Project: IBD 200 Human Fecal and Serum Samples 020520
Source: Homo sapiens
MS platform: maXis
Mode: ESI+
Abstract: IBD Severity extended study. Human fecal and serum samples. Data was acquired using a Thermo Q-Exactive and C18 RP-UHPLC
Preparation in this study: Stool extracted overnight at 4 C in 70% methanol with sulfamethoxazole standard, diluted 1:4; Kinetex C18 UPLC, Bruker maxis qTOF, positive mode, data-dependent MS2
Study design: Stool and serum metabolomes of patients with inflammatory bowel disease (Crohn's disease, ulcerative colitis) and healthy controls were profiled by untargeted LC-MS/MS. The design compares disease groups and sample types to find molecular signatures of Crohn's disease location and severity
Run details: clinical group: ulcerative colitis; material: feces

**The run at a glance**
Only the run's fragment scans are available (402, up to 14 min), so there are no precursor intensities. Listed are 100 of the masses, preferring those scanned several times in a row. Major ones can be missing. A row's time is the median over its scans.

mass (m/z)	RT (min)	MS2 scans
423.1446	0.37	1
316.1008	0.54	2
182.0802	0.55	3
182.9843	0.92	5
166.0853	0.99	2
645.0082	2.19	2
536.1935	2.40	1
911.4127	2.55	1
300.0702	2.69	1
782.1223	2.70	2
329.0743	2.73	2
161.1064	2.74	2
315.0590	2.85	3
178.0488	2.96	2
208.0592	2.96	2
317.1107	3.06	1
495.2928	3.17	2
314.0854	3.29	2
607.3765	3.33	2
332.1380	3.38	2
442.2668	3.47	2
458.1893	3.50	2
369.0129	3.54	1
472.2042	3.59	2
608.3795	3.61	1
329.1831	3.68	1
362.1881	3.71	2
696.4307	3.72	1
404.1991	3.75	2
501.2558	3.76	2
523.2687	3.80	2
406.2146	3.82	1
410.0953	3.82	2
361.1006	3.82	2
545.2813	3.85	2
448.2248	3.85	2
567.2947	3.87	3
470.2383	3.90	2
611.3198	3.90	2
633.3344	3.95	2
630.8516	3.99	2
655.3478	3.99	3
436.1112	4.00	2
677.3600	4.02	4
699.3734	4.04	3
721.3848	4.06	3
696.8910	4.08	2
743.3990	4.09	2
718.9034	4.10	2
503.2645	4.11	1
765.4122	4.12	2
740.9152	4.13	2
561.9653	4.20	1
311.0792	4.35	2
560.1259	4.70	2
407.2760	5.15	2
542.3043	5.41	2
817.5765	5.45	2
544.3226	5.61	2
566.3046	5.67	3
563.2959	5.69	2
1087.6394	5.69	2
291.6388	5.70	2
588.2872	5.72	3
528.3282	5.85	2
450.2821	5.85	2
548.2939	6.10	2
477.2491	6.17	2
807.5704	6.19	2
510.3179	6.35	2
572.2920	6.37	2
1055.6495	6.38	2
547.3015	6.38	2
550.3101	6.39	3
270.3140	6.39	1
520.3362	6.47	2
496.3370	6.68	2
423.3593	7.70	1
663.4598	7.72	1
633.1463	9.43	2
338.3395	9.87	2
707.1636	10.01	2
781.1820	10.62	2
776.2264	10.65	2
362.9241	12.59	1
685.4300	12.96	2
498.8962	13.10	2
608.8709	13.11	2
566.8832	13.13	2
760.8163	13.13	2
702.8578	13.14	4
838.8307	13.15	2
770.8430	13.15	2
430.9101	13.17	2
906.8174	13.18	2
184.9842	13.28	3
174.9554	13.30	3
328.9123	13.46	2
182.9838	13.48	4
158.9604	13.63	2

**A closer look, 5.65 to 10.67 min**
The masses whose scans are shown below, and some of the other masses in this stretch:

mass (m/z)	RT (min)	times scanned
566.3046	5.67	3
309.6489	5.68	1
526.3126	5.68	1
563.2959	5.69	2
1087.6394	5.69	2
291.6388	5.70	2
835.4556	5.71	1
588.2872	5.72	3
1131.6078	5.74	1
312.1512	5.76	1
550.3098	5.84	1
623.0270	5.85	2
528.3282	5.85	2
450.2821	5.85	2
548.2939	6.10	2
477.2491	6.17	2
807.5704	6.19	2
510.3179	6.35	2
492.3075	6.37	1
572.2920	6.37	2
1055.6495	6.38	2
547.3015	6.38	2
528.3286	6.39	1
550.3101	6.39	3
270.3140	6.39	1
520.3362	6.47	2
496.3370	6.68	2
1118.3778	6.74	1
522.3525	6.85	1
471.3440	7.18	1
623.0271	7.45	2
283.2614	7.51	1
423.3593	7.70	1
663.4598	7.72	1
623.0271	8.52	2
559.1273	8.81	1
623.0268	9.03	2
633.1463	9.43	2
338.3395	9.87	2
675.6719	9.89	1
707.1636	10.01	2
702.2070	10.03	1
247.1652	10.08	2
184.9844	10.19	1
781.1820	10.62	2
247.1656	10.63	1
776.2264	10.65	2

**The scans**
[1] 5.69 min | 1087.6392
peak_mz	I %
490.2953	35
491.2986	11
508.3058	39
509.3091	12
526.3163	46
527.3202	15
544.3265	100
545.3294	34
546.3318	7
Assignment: Ion formula C62H91N2O14+; adduct and structure open. Much of the strong signal is not assigned to this ion.

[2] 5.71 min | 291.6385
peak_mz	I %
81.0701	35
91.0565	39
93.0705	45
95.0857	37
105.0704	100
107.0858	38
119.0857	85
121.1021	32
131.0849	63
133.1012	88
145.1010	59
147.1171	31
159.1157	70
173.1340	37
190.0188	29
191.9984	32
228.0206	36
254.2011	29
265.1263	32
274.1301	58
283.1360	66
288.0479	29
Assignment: Fragments with one fitting formula: 81.0701 C6H9+.

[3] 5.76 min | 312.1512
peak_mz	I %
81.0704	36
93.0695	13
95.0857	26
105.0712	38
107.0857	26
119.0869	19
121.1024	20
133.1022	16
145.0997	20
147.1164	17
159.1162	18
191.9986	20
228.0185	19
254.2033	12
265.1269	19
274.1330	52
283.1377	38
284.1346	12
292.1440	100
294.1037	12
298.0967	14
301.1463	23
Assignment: Fragments with one fitting formula: 133.1022 C10H13+, 121.1024 C9H13+, 107.0857 C8H11+, 95.0857 C7H11+, 93.0695 C7H9+, 81.0704 C6H9+.

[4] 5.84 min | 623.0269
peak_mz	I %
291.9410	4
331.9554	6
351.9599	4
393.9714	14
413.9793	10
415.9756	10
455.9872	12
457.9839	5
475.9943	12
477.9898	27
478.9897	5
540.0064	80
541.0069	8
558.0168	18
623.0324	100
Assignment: Likely inorganic or metal-containing ion. Estimated probability 0.80.

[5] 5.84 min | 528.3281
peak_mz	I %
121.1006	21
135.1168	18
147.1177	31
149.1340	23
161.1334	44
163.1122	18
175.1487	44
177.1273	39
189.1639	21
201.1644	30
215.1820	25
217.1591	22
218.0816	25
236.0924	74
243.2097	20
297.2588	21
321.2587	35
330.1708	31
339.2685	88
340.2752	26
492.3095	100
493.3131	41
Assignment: Ion formula C31H46NO6+; adduct and structure open. Estimated probability 0.94. Likely class: Steroids and steroid derivatives.
Peak assignments: 135.1168 = C10H15+ | 147.1177 = C11H15+ | 149.1340 = C11H17+ | 161.1334 = C12H17+ | 163.1122 = C11H15O+ | 175.1487 = C13H19+ | 177.1273 = C12H17O+ | 189.1639 = C14H21+ | 201.1644 = C15H21+ | 217.1591 = C15H21O+ | 218.0816 = C12H12NO3+ | 236.0924 = C12H14NO4+ | 297.2588 = C22H33+ | 321.2587 = C24H33+ | 330.1708 = C19H24NO4+ | 339.2685 = C24H35O+

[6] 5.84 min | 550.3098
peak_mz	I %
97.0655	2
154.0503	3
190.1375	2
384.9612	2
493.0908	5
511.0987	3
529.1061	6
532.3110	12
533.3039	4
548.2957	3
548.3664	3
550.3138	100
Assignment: Ion formula C31H45NNaO6+; adduct and structure open. This scan alone may not settle the call.

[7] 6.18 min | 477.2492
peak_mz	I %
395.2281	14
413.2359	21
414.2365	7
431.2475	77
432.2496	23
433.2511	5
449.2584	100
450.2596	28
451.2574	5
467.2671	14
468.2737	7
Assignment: Neutral losses: CO to 449.2584, CH2O2 to 431.2475. Candidate ion formulas, none certain: C25H38N2O5P+ 0.25.

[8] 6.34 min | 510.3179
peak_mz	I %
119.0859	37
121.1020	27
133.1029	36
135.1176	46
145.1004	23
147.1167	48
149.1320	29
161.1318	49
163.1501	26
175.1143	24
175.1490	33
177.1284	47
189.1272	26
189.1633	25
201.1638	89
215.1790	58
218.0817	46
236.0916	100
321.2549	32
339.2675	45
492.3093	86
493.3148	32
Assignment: Tentative composition C31H44NO5+. Estimated probability 0.70.
Peak assignments: 119.0859 = C9H11+ | 121.1020 = C9H13+ | 135.1176 = C10H15+ | 147.1167 = C11H15+ | 175.1490 = C13H19+ | 177.1284 = C12H17O+ | 189.1272 = C13H17O+ | 201.1638 = C15H21+ | 218.0817 = C12H12NO3+ | 236.0916 = C12H14NO4+
Structure candidates for C31H45NO6 [M+H-H2O]+, most likely first: 20% CC(CCC(=O)Nc1ccc(O)c(C(=O)O)c1)C1CCC2C3CCC4CC(O)CCC4(C)C3CC(O)C12C (in silico) | 80% other

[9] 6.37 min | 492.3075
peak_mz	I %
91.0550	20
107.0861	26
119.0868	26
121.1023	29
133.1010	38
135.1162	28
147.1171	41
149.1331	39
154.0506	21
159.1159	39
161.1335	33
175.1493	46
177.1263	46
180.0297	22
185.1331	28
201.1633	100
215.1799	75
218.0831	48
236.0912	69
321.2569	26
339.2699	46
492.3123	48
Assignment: Likely formula C31H45NO6 ([M+H-2H2O]+, ion C31H42NO4+). Estimated probability 0.83. Likely class: Steroids and steroid derivatives.
Peak assignments: 91.0550 = C7H7+ | 107.0861 = C8H11+ | 119.0868 = C9H11+ | 121.1023 = C9H13+ | 133.1010 = C10H13+ | 147.1171 = C11H15+ | 149.1331 = C11H17+ | 154.0506 = C7H8NO3+ | 161.1335 = C12H17+ | 175.1493 = C13H19+ | 180.0297 = C8H6NO4+ | 185.1331 = C14H17+ | 215.1799 = C16H23+ | 218.0831 = C12H12NO3+ | 339.2699 = C24H35O+ | 492.3123 = C31H42NO4+ (precursor)
Structure candidates for C31H45NO6 [M+H-2H2O]+, most likely first: 12% CC(CCC(=O)Nc1ccc(O)c(C(=O)O)c1)C1CCC2C3CCC4CC(O)CCC4(C)C3CC(O)C12C (in silico) | 5% CC(CCC(=O)Nc1ccc(O)c(C(=O)O)c1)C1CCC2C3C(O)CC4CC(O)CCC4(C)C3CCC12C | 83% other

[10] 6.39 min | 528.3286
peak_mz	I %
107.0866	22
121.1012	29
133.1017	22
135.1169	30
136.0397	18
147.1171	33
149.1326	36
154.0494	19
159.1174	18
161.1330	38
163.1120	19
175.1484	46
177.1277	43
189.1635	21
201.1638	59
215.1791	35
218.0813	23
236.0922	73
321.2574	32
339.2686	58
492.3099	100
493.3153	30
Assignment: Comes out with scan 9, and together they fit one molecule, C31H45NO6, as [M+H-2H2O]+ there and [M+H]+ here. So this ion is probably C31H46NO6+.
Peak assignments: 107.0866 = C8H11+ | 121.1012 = C9H13+ | 133.1017 = C10H13+ | 135.1169 = C10H15+ | 136.0397 = C7H6NO2+ | 147.1171 = C11H15+ | 149.1326 = C11H17+ | 159.1174 = C12H15+ | 161.1330 = C12H17+ | 163.1120 = C11H15O+ | 175.1484 = C13H19+ | 177.1277 = C12H17O+ | 201.1638 = C15H21+ | 218.0813 = C12H12NO3+ | 236.0922 = C12H14NO4+ | 321.2574 = C24H33+ | 339.2686 = C24H35O+

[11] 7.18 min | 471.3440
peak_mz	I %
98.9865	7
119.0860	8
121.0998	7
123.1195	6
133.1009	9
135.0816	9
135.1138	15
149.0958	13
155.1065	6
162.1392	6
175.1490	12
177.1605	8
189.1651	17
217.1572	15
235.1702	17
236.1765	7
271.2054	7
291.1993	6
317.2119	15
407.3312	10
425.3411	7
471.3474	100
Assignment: [M+H]+ of C30H46O4, probably enoxolone, CC1(C(=O)O)CCC2(C)CCC3(C)C(=CC(=O)C4C5(C)CCC(O)C(C)(C)C5CCC43C)C2C1. Estimated probability 0.81.
Peak assignments: 119.0860 = C9H11+ | 133.1009 = C10H13+ | 135.0816 = C9H11O+ | 149.0958 = C10H13O+ | 155.1065 = C9H15O2+ | 175.1490 = C13H19+ | 189.1651 = C14H21+ | 235.1702 = C15H23O2+ | 271.2054 = C19H27O+ | 317.2119 = C20H29O3+ | 407.3312 = C29H43O+ loss of CH2O2 + H2O | 425.3411 = C29H45O2+ loss of CH2O2 | 471.3474 = C30H47O4+ (precursor)
Structure candidates for C30H46O4 [M+H]+, most likely first: 81% enoxolone, CC1(C(=O)O)CCC2(C)CCC3(C)C(=CC(=O)C4C5(C)CCC(O)C(C)(C)C5CCC43C)C2C1 | 19% other

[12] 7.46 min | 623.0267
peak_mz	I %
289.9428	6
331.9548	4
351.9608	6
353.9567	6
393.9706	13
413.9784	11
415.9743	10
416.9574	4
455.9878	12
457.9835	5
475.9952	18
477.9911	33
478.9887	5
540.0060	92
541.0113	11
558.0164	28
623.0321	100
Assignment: Likely inorganic or metal-containing ion. Estimated probability 0.80.

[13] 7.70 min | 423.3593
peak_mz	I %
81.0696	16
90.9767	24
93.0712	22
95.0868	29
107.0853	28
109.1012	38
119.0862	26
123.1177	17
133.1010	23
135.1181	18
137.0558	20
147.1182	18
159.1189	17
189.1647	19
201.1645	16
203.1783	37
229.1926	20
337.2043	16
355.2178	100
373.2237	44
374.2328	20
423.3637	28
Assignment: Tentative composition C30H47O+.

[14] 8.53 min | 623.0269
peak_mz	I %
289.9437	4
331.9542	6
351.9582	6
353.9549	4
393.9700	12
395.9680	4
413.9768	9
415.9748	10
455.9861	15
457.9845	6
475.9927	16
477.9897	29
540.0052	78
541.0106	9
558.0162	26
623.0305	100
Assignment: Likely inorganic or metal-containing ion. Estimated probability 0.80.

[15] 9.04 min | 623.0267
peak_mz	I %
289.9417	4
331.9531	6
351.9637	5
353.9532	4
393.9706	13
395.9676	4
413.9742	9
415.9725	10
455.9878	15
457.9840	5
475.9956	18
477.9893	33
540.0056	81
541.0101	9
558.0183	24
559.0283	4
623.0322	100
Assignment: Likely inorganic or metal-containing ion. Estimated probability 0.80.

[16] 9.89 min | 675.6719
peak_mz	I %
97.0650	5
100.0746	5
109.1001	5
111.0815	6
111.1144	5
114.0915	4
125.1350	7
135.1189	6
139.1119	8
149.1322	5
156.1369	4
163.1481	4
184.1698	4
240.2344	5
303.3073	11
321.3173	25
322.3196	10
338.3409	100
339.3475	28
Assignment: Ion formula C44H87N2O2+; adduct and structure open. This scan alone may not settle the call.

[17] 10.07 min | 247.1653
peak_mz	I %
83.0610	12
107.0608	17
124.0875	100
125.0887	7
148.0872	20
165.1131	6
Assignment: Tentative composition C12H19N6+. Estimated probability 0.74.
Peak assignments: 83.0610 = C4H7N2+ | 107.0608 = C6H7N2+ | 124.0875 = C6H10N3+ | 148.0872 = C8H10N3+ loss of C4H9N3 | 165.1131 = C8H13N4+ loss of C4H6N2

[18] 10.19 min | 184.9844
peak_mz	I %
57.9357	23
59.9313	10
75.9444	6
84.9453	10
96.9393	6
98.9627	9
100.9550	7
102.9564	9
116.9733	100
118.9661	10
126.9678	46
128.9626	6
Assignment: Likely inorganic or metal-containing ion. Estimated probability 0.80.

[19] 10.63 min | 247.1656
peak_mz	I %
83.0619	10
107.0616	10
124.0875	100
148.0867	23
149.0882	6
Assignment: Tentative composition C12H19N6+. The call may need more than this one scan. Estimated probability 0.55.
Peak assignments: 107.0616 = C6H7N2+ | 124.0875 = C6H10N3+ | 148.0867 = C8H10N3+ loss of C4H9N3

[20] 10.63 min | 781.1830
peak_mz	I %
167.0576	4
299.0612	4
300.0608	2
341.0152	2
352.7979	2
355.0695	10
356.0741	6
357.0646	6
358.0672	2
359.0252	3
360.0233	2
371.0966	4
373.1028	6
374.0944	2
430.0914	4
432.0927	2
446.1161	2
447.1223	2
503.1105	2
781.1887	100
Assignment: Likely siloxane background ion. This scan alone may not settle the call. Estimated probability 0.93.

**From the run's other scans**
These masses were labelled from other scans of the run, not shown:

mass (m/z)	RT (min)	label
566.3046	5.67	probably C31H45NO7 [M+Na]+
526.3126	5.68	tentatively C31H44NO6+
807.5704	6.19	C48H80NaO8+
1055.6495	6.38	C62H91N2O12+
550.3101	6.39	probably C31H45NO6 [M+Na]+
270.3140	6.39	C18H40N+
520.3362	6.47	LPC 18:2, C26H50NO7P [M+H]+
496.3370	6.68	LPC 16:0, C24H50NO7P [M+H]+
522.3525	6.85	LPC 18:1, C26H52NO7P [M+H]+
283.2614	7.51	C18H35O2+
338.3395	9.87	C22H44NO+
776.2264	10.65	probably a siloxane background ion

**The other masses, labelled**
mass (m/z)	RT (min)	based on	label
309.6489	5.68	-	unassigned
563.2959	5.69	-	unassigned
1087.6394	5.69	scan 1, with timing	probably [2M+H]+ of the molecule that gives 566.3046 (C31H45NO7)
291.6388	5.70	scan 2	unassigned
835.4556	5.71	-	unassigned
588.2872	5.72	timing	probably [M+2Na-H]+ of the molecule that gives 566.3046 (C31H45NO7)
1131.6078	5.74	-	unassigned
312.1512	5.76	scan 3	unassigned
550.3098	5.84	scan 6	probably C31H45NNaO6+
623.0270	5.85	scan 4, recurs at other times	probably an inorganic or metal-containing ion (perhaps background, or a peak's tail)
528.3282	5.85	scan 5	C31H46NO6+
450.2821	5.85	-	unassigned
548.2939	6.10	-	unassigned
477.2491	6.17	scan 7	unassigned
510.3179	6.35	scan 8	tentatively C31H44NO5+
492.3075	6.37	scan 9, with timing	probably [M+H-2H2O]+ of the molecule that gives 550.3101 (C31H45NO6)
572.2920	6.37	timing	probably [M+2Na-H]+ of the molecule that gives 550.3101 (C31H45NO6)
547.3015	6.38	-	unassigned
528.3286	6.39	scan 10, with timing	probably [M+H]+ of the molecule that gives 550.3101 (C31H45NO6)
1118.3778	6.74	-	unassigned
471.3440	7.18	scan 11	likely enoxolone, C30H46O4 [M+H]+
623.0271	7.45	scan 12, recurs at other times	probably an inorganic or metal-containing ion (perhaps background, or a peak's tail)
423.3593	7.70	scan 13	tentatively C30H47O+
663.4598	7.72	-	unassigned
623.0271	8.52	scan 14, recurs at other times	probably an inorganic or metal-containing ion (perhaps background, or a peak's tail)
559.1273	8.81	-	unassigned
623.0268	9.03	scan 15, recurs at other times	probably an inorganic or metal-containing ion (perhaps background, or a peak's tail)
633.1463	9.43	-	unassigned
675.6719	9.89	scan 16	probably C44H87N2O2+
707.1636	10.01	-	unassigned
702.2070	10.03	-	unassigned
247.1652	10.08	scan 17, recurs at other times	tentatively C12H19N6+ (perhaps background, or a peak's tail)
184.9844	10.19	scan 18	probably an inorganic or metal-containing ion
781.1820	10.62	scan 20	probably a siloxane background ion
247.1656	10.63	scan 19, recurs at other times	tentatively C12H19N6+ (perhaps background, or a peak's tail)

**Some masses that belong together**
- At 5.67 min, 3 masses probably come from one molecule, C31H45NO7: 566.3046 [M+Na]+, 588.2872 [M+2Na-H]+ and 1087.6394 [2M+H]+.
- At 6.39 min, 4 masses probably come from one molecule, C31H45NO6: 550.3101 [M+Na]+, 528.3286 [M+H]+, 492.3075 [M+H-2H2O]+ and 572.2920 [M+2Na-H]+.